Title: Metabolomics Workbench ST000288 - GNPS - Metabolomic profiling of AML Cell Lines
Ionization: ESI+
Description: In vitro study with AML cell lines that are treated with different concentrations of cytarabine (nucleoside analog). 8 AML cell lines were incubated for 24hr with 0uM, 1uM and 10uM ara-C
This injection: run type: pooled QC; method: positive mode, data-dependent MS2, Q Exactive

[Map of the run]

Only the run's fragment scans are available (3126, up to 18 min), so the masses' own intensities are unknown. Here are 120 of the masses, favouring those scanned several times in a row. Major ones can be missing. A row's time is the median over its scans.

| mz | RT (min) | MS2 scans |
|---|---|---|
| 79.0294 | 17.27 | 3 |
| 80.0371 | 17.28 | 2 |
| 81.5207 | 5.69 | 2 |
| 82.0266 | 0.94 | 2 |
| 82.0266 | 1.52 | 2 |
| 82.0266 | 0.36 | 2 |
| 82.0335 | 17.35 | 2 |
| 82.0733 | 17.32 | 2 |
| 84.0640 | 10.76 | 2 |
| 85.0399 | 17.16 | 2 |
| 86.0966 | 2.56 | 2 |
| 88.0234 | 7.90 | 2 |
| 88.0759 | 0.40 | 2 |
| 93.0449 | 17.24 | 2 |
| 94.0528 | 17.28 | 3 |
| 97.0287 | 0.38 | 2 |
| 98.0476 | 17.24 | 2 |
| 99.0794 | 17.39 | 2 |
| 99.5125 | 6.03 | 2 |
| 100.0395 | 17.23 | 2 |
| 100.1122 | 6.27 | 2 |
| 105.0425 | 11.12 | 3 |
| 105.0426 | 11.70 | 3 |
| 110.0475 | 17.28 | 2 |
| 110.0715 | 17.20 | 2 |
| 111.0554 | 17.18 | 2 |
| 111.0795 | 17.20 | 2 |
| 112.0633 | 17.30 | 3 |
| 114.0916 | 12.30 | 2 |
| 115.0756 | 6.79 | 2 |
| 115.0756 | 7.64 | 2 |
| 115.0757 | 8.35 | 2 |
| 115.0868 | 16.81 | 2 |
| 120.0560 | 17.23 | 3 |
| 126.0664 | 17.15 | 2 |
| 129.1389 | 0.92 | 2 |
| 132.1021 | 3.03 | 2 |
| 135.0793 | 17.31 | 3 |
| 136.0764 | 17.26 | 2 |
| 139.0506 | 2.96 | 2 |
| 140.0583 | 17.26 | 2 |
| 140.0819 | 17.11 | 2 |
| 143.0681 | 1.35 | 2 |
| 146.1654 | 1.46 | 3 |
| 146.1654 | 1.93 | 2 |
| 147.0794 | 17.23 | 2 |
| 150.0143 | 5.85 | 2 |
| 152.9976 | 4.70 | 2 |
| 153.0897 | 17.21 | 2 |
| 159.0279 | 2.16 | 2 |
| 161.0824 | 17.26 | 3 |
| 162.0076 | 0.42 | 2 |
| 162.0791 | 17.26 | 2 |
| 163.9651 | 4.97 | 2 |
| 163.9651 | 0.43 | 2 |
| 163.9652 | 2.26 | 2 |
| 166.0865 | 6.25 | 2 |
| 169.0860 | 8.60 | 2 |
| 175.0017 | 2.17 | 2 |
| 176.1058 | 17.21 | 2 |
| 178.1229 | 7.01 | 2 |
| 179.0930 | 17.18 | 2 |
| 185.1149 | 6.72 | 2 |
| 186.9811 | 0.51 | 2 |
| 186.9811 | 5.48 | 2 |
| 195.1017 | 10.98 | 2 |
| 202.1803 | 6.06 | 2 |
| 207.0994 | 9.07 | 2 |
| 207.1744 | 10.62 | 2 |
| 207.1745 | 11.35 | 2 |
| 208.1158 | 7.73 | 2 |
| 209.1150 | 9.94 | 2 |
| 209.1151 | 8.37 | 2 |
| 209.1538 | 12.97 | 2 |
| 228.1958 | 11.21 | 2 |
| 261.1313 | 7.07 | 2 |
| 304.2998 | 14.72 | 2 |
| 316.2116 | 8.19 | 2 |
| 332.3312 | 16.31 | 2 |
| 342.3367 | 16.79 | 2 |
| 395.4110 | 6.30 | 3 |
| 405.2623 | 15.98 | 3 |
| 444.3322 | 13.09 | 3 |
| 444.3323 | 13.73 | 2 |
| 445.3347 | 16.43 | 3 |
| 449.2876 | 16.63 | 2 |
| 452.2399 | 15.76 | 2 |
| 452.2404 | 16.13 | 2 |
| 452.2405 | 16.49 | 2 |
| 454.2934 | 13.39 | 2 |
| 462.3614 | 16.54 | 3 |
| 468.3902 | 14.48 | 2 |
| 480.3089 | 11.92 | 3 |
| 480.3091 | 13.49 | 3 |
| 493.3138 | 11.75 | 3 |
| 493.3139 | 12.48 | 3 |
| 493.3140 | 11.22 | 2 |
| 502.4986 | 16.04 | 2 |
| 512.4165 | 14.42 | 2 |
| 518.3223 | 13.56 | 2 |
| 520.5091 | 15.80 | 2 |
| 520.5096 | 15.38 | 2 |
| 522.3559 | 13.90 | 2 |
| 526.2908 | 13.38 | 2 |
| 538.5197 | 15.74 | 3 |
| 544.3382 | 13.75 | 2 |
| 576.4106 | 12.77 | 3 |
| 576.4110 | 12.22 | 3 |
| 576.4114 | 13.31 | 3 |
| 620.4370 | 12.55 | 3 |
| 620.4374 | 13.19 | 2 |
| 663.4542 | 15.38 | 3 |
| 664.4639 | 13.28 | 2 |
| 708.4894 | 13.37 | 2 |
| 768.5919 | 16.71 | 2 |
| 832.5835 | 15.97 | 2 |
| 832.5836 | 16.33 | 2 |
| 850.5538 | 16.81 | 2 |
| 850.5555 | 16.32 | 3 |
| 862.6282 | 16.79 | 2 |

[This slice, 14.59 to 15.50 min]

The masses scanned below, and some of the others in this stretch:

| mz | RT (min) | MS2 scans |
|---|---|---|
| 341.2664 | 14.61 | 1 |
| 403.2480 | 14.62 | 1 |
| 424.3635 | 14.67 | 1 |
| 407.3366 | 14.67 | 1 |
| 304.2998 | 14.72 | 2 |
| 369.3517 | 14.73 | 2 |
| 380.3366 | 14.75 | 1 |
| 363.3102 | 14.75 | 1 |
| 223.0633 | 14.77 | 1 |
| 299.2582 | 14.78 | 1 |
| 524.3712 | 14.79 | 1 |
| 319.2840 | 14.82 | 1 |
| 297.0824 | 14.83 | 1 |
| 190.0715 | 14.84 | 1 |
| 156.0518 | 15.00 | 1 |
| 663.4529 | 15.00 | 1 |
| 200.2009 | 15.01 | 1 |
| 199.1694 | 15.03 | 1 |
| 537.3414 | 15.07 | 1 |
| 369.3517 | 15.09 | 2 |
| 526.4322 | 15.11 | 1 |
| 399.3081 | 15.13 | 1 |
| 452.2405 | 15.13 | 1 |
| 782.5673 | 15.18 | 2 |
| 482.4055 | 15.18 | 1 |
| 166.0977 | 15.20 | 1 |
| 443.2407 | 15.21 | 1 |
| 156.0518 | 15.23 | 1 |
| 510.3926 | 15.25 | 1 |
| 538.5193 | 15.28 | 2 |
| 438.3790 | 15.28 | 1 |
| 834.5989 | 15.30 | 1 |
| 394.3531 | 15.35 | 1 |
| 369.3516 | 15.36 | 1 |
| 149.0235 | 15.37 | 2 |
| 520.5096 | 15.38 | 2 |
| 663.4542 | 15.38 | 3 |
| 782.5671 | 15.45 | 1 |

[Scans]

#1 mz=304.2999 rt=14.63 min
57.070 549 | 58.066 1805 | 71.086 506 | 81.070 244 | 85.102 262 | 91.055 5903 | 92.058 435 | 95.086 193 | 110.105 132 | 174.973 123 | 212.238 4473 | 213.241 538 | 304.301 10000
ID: Ion formula C21H38N+; adduct and structure open. Class: Benzene and substituted derivatives.
Assigned peaks:
  57.070 = C4H9+
  58.066 = C3H8N+
  71.086 = C5H11+
  81.070 = C6H9+
  85.102 = C6H13+
  91.055 = C7H7+
  212.238 = C14H30N+ loss of C7H8
  304.301 = C21H38N+ (precursor)

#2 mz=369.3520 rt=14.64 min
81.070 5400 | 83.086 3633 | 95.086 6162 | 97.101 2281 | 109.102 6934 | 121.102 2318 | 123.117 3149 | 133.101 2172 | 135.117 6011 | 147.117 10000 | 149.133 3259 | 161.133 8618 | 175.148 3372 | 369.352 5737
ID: Ion formula C27H45+; adduct and structure open. Class: Steroids and steroid derivatives.
Assigned peaks:
  81.070 = C6H9+
  83.086 = C6H11+
  95.086 = C7H11+
  97.101 = C7H13+
  109.102 = C8H13+
  121.102 = C9H13+
  123.117 = C9H15+
  133.101 = C10H13+
  135.117 = C10H15+
  147.117 = C11H15+
  149.133 = C11H17+
  161.133 = C12H17+
  175.148 = C13H19+ loss of C14H26
  369.352 = C27H45+ (precursor)

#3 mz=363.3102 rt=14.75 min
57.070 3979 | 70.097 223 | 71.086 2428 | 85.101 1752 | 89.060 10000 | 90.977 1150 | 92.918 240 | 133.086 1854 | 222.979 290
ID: [M+H]+ of C20H42O5; probably 3,6,9,12-Tetraoxatetracosan-1-ol, CCCCCCCCCCCCOCCOCCOCCOCCO or a near isomer. Class: Organooxygen compounds.
Assigned peaks:
  57.070 = C4H9+
  71.086 = C5H11+
  85.101 = C6H13+

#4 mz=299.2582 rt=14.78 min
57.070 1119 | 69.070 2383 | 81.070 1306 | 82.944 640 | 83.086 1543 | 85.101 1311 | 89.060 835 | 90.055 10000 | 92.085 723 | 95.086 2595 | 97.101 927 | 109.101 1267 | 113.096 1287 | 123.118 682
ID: Ion C18H35O3+, likely [M+H]+ of C18H34O3; structure open.
Structure candidates, most likely first:
  FA 18:1+1O, CCCCCCCCC1OC1CCCCCCCC(=O)O as [M+H]+, p=0.14
  12-Oxooctadecanoic acid, CCCCCCC(=O)CCCCCCCCCCC(=O)O as [M+H]+, p=0.05
  9,10-Dihydroxystearic acid, CCCCCCCCC(O)C(O)CCCCCCCC(=O)O as [M+H-H2O]+, p=0.04
  none of these, p=0.77
Assigned peaks:
  57.070 = C4H9+
  69.070 = C5H9+
  81.070 = C6H9+
  83.086 = C6H11+
  85.101 = C6H13+
  95.086 = C7H11+
  97.101 = C7H13+
  109.101 = C8H13+ loss of C10H22O3
  113.096 = C7H13O+ loss of C11H22O2
  123.118 = C9H15+ loss of C9H20O3

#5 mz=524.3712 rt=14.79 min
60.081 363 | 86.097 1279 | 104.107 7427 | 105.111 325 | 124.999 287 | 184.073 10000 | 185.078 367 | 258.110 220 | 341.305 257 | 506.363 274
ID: Level 3: LPC 18:0 | C26H54NO7P | [M+H]+. Branching and the place of the chain on the backbone are not determined.
Assigned peaks:
  86.097 = C5H12N+
  104.107 = C5H14NO+
  184.073 = C5H15NO4P+

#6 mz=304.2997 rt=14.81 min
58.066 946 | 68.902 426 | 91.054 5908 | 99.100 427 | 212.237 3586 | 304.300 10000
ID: [M]+ of C21H38N: Benzododecinium, CCCCCCCCCCCC[N+](C)(C)Cc1ccccc1, or an isomer much like it. Class: Benzene and substituted derivatives.
Assigned peaks:
  58.066 = C3H8N+
  91.054 = C7H7+
  212.237 = C14H30N+ loss of C7H8
  304.300 = C21H38N+ (precursor)

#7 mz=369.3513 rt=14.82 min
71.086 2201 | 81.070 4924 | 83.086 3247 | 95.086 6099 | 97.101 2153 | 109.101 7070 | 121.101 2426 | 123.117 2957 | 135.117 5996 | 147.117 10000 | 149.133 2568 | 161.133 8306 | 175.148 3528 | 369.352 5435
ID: Ion formula C27H45+; adduct and structure open. Class: Steroids and steroid derivatives.
Assigned peaks:
  71.086 = C5H11+
  81.070 = C6H9+
  83.086 = C6H11+
  95.086 = C7H11+
  97.101 = C7H13+
  109.101 = C8H13+
  121.101 = C9H13+
  123.117 = C9H15+
  135.117 = C10H15+
  147.117 = C11H15+
  149.133 = C11H17+
  161.133 = C12H17+
  175.148 = C13H19+ loss of C14H26
  369.352 = C27H45+ (precursor)

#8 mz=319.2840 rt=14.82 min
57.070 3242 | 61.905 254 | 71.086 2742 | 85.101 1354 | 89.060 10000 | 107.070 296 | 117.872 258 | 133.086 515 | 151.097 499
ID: [M+H]+ of Triethylene Glycol Monododecyl Ether (C18H38O4); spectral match. CCCCCCCCCCCCOCCOCCOCCO Chain, branch and double-bond positions are not determined.
Assigned peaks:
  57.070 = C4H9+
  71.086 = C5H11+
  85.101 = C6H13+
  107.070 = C4H11O3+
  151.097 = C6H15O4+ loss of C12H24

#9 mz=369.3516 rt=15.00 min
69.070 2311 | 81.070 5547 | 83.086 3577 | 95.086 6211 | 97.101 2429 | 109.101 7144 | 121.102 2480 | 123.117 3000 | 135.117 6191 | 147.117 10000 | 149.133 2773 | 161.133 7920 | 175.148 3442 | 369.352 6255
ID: Ion formula C27H45+; adduct and structure open.
Assigned peaks:
  69.070 = C5H9+
  81.070 = C6H9+
  83.086 = C6H11+
  95.086 = C7H11+
  97.101 = C7H13+
  109.101 = C8H13+
  121.102 = C9H13+
  123.117 = C9H15+
  135.117 = C10H15+
  147.117 = C11H15+
  149.133 = C11H17+
  161.133 = C12H17+
  175.148 = C13H19+ loss of C14H26
  369.352 = C27H45+ (precursor)

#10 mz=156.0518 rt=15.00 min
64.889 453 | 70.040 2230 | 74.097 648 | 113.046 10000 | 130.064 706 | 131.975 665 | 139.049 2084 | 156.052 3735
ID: Ion C4H6N5O2+, likely [M+H]+ of C4H5N5O2; structure open.

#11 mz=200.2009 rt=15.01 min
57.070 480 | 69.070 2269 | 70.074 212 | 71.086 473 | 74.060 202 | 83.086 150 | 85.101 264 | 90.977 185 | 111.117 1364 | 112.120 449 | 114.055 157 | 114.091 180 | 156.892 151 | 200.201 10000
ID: Ion formula C12H26NO+; adduct and structure open.
Assigned peaks:
  57.070 = C4H9+ loss of C8H17NO
  69.070 = C5H9+ loss of C7H17NO
  71.086 = C5H11+ loss of C7H15NO
  74.060 = C3H8NO+ loss of C9H18
  83.086 = C6H11+ loss of C6H15NO
  85.101 = C6H13+ loss of C6H13NO
  111.117 = C8H15+ loss of C4H11NO
  114.091 = C6H12NO+ loss of C6H14
  200.201 = C12H26NO+ (precursor)

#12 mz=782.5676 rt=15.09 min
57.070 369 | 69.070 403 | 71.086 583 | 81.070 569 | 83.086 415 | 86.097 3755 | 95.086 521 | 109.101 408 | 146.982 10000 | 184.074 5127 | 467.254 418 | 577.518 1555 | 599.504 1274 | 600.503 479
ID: Lipid PC 34:1 (C42H82NO8P, [M+Na]+); chains and positions are not fixed.
Assigned peaks:
  69.070 = C5H9+
  71.086 = C5H11+
  81.070 = C6H9+
  83.086 = C6H11+
  86.097 = C5H12N+
  95.086 = C7H11+
  109.101 = C8H13+
  146.982 = C2H5NaO4P+
  467.254 = C23H41NaO6P+

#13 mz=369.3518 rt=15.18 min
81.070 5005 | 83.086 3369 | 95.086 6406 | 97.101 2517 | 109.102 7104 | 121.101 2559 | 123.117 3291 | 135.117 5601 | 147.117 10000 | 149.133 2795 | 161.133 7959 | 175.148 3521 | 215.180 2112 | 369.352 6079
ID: Ion formula C27H45+; adduct and structure open. Class: Steroids and steroid derivatives.
Assigned peaks:
  81.070 = C6H9+
  83.086 = C6H11+
  95.086 = C7H11+
  97.101 = C7H13+
  109.102 = C8H13+
  121.101 = C9H13+
  123.117 = C9H15+
  135.117 = C10H15+
  147.117 = C11H15+
  149.133 = C11H17+
  161.133 = C12H17+
  175.148 = C13H19+ loss of C14H26
  215.180 = C16H23+ loss of C11H22
  369.352 = C27H45+ (precursor)

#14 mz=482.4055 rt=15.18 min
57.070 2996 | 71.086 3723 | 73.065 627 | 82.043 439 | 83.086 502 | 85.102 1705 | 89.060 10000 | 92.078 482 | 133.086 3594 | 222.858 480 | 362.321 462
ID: Ion C25H56NO7+, likely [M+NH4]+ of C25H52O7; structure open. Class: Organooxygen compounds.
Assigned peaks:
  57.070 = C4H9+
  71.086 = C5H11+
  73.065 = C4H9O+
  83.086 = C6H11+
  85.102 = C6H13+

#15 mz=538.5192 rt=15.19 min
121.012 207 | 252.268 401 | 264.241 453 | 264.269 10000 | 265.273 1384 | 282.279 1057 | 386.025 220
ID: [M+H]+ of Cer 18:1;O2/16:0, C34H67NO3 (rule-based lipid annotation). Double-bond positions are not determined.
Assigned peaks:
  252.268 = C17H34N+
  264.269 = C18H34N+
  282.279 = C18H36NO+

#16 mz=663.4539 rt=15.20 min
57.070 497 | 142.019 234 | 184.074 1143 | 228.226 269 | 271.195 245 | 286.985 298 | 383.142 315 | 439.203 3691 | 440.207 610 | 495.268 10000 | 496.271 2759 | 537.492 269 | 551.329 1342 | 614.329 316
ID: [M+H]+ of C42H63O4P, probably Tris(2,4-di-tert-butylphenyl)phosphate, CC(C)(C)c1ccc(OP(=O)(Oc2ccc(C(C)(C)C)cc2C(C)(C)C)Oc2ccc(C(C)(C)C)cc2C(C)(C)C)c(C(C)(C)C)c1.
Structure candidates for C42H63O4P [M+H]+, most likely first:
  Tris(2,4-di-tert-butylphenyl)phosphate, CC(C)(C)c1ccc(OP(=O)(Oc2ccc(C(C)(C)C)cc2C(C)(C)C)Oc2ccc(C(C)(C)C)cc2C(C)(C)C)c(C(C)(C)C)c1, p=0.80
  none of these, p=0.20
Assigned peaks:
  57.070 = C4H9+ from *C(C)(C)C
  439.203 = C26H32O4P+
  495.268 = C30H40O4P+ loss of C12H24
  551.329 = C34H48O4P+ loss of C8H16

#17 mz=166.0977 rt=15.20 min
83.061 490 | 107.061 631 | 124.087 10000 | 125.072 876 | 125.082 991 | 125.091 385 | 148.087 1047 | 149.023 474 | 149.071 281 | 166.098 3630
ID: Ion C8H12N3O+, likely [M+H]+ of C8H11N3O; structure open.
Structure candidates for C8H11N3O [M+H]+, most likely first:
  N-(2,5-dimethylpyrimidin-4-yl)acetamide, CC(=O)Nc1nc(C)ncc1C (in silico), p=0.09
  CC(=O)Nc1cnc(C)nc1C (in silico), p=0.04
  CC(=O)Nc1nc(C)cnc1C (in silico), p=0.04
  none of these, p=0.83
Assigned peaks:
  83.061 = C4H7N2+ loss of C4H5NO
  107.061 = C6H7N2+ loss of C2H5NO
  124.087 = C6H10N3+ loss of C2H2O
  125.072 = C6H9N2O+ loss of C2H3N
  148.087 = C8H10N3+ loss of H2O
  166.098 = C8H12N3O+ (precursor)

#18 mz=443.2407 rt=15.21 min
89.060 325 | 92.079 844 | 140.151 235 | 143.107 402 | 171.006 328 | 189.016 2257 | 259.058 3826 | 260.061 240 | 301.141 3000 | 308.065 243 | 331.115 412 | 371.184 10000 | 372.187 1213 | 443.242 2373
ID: Ion C24H36NaO6+, likely [M+Na]+ of C24H36O6; structure open. Class: Benzene and substituted derivatives.
Assigned peaks:
  143.107 = C8H15O2+
  189.016 = C8H6NaO4+
  259.058 = C12H12NaO5+ loss of C12H24O
  301.141 = C16H22NaO4+ loss of C8H14O2
  331.115 = C16H20NaO6+ loss of C8H16
  371.184 = C20H28NaO5+ loss of C4H8O
  443.242 = C24H36NaO6+ (precursor)

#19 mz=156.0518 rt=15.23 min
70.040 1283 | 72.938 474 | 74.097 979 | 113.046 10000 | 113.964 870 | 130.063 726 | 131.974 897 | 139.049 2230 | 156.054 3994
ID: Ion C4H6N5O2+, likely [M+H]+ of C4H5N5O2; structure open.

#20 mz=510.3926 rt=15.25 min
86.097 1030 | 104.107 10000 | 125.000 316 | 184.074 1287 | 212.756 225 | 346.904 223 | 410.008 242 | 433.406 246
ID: Likely the lipid LPC O-18:0 (C26H56NO6P, [M+H]+).
Assigned peaks:
  86.097 = C5H12N+
  104.107 = C5H14NO+
  184.074 = C5H15NO4P+

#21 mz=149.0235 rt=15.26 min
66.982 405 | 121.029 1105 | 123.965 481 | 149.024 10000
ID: Ion formula C8H5O3+; adduct and structure open.
Assigned peaks:
  121.029 = C7H5O2+ loss of CO
  149.024 = C8H5O3+ (precursor)

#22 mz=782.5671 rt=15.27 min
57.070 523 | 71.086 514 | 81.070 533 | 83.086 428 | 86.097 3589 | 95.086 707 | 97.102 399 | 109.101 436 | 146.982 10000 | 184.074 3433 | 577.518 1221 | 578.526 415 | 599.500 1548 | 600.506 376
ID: Lipid PC 34:1 (C42H82NO8P, [M+Na]+); chains and positions are not fixed.
Assigned peaks:
  57.070 = C4H9+
  71.086 = C5H11+
  81.070 = C6H9+
  83.086 = C6H11+
  86.097 = C5H12N+
  95.086 = C7H11+
  109.101 = C8H13+
  146.982 = C2H5NaO4P+

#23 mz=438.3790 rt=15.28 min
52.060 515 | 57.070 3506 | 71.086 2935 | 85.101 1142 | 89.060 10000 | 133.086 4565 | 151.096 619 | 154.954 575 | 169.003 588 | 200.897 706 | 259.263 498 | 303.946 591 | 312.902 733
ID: Ion C23H52NO6+, likely [M+NH4]+ of C23H48O6; structure open. Class: Organooxygen compounds.
Structure candidates for C23H48O6 [M+NH4]+, most likely first:
  2-[2-[2-[2-(2-tridecoxyethoxy)ethoxy]ethoxy]ethoxy]ethanol, CCCCCCCCCCCCCOCCOCCOCCOCCOCCO, p=0.28
  none of these, p=0.72
Assigned peaks:
  57.070 = C4H9+
  71.086 = C5H11+
  85.101 = C6H13+
  151.096 = C6H15O4+
  259.263 = C16H35O2+ loss of C7H17NO4

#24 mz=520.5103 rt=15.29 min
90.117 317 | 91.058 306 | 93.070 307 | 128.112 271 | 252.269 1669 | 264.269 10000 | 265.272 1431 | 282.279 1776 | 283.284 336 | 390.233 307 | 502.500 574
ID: Cer 18:1;O2/16:0, C34H67NO3, [M+H-H2O]+; ceramide by its class-specific fragments.
Assigned peaks:
  252.269 = C17H34N+
  264.269 = C18H34N+
  282.279 = C18H36NO+
  502.500 = C34H64NO+ loss of H2O

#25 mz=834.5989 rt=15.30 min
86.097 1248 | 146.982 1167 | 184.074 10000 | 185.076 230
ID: Lipid PC 40:6 (C48H84NO8P, [M+H]+); chains and positions are not fixed.
Assigned peaks:
  86.097 = C5H12N+
  184.074 = C5H15NO4P+

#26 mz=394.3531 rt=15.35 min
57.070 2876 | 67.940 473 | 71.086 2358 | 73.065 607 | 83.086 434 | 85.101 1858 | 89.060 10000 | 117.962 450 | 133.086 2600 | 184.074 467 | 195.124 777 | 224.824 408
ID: Ion C21H48NO5+, likely [M+NH4]+ of C21H44O5; structure open. Class: Organooxygen compounds.
Assigned peaks:
  57.070 = C4H9+
  71.086 = C5H11+
  73.065 = C4H9O+
  83.086 = C6H11+
  85.101 = C6H13+
  195.124 = C8H19O5+ loss of C13H29N

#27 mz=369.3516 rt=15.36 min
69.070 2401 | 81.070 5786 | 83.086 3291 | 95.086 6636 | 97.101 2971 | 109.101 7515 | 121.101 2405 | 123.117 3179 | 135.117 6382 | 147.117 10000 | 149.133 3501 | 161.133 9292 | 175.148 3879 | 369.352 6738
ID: Ion formula C27H45+; adduct and structure open. Class: Steroids and steroid derivatives.
Assigned peaks:
  69.070 = C5H9+
  81.070 = C6H9+
  83.086 = C6H11+
  95.086 = C7H11+
  97.101 = C7H13+
  109.101 = C8H13+
  121.101 = C9H13+
  123.117 = C9H15+
  135.117 = C10H15+
  147.117 = C11H15+
  149.133 = C11H17+
  161.133 = C12H17+
  175.148 = C13H19+ loss of C14H26
  369.352 = C27H45+ (precursor)

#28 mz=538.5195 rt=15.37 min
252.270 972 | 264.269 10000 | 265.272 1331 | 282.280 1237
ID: Fragments are those of a ceramide. Mass fits Cer 18:1;O2/16:0, C34H67NO3, as [M+H]+.
Assigned peaks:
  252.270 = C17H34N+
  264.269 = C18H34N+
  282.280 = C18H36NO+

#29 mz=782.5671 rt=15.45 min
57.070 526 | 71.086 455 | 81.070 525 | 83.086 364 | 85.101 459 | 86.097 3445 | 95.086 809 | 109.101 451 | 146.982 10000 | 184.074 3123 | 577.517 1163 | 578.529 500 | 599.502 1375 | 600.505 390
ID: Lipid PC 34:1 (C42H82NO8P, [M+Na]+); chains and positions are not fixed.
Assigned peaks:
  57.070 = C4H9+
  71.086 = C5H11+
  81.070 = C6H9+
  85.101 = C6H13+
  86.097 = C5H12N+
  95.086 = C7H11+
  109.101 = C8H13+
  146.982 = C2H5NaO4P+
  577.517 = C35H70NaO4+
  599.502 = C37H68NaO4+ loss of C5H14NO4P

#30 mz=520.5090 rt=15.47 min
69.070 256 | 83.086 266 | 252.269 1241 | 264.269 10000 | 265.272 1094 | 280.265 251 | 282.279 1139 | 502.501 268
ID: Level 3: Cer 18:1;O2/16:0 | C34H67NO3 | [M+H-H2O]+.
Assigned peaks:
  252.269 = C17H34N+
  264.269 = C18H34N+
  282.279 = C18H36NO+

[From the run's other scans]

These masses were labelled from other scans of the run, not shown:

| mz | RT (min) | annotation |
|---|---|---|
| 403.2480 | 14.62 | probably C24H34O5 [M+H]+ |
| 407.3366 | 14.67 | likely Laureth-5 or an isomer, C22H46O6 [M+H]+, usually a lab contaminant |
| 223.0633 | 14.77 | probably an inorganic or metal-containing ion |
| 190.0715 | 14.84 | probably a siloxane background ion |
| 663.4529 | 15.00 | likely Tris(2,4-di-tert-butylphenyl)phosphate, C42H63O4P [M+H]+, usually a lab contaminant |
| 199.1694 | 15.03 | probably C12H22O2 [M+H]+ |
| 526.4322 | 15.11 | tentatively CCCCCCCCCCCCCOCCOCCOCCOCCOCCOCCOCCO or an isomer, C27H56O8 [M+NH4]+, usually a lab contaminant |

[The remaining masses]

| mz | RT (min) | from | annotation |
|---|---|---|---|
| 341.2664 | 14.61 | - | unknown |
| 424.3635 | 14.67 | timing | probably [M+NH4]+ of the molecule that gives 407.3366 (likely Laureth-5 or an isomer), usually a lab contaminant |
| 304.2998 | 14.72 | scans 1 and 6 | Benzododecinium or an isomer, C21H38N [M]+, usually a lab contaminant |
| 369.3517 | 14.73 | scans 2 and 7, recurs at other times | C27H45+ (perhaps background, or a peak's tail) |
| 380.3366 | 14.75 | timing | probably [M+NH4]+ of the molecule that gives 363.3102 (likely 3,6,9,12-Tetraoxatetracosan-1-ol or an isomer), usually a lab contaminant |
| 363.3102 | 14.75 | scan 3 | likely 3,6,9,12-Tetraoxatetracosan-1-ol or an isomer, C20H42O5 [M+H]+, usually a lab contaminant |
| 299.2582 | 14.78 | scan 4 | probably C18H34O3 [M+H]+ |
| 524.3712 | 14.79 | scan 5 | LPC 18:0, C26H54NO7P [M+H]+ |
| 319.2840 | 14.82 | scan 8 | putatively Triethylene Glycol Monododecyl Ether or an isomer, C18H38O4 [M+H]+, usually a lab contaminant |
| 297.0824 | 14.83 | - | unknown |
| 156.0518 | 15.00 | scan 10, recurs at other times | probably C4H5N5O2 [M+H]+ (perhaps background, or a peak's tail) |
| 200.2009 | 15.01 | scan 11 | C12H26NO+ |
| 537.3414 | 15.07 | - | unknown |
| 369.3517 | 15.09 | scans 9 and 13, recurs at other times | C27H45+ (perhaps background, or a peak's tail) |
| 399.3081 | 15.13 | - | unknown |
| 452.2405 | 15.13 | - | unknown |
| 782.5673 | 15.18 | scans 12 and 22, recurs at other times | PC 34:1, C42H82NO8P [M+Na]+ (perhaps background, or a peak's tail) |
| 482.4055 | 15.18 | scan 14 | probably C25H52O7 [M+NH4]+ |
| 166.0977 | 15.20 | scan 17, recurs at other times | probably C8H11N3O [M+H]+ (perhaps background, or a peak's tail) |
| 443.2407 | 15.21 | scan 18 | probably C24H36O6 [M+Na]+ |
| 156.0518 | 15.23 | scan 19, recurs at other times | probably C4H5N5O2 [M+H]+ (perhaps background, or a peak's tail) |
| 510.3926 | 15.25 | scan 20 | likely LPC O-18:0, C26H56NO6P [M+H]+ |
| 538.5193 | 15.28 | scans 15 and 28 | Cer 18:1;O2/16:0, C34H67NO3 [M+H]+ |
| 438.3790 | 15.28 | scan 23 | probably C23H48O6 [M+NH4]+ |
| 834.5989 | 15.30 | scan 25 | PC 40:6, C48H84NO8P [M+H]+ |
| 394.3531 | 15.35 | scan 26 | probably C21H44O5 [M+NH4]+ |
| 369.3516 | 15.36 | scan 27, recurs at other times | C27H45+ (perhaps background, or a peak's tail) |
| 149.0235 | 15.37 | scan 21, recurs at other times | C8H5O3+ (perhaps background, or a peak's tail) |
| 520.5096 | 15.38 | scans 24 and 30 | Cer 18:1;O2/16:0, C34H67NO3 [M+H-H2O]+ |
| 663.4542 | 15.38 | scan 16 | likely Tris(2,4-di-tert-butylphenyl)phosphate, C42H63O4P [M+H]+, usually a lab contaminant |
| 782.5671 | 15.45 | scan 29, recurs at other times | PC 34:1, C42H82NO8P [M+Na]+ (perhaps background, or a peak's tail) |

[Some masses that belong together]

- At 14.67 min, 2 masses probably come from one molecule, likely Laureth-5 or an isomer (C22H46O6), usually a lab contaminant: 407.3366 [M+H]+ and 424.3635 [M+NH4]+.
- At 14.75 min, 2 masses probably come from one molecule, likely 3,6,9,12-Tetraoxatetracosan-1-ol or an isomer (C20H42O5), usually a lab contaminant: 363.3102 [M+H]+ and 380.3366 [M+NH4]+.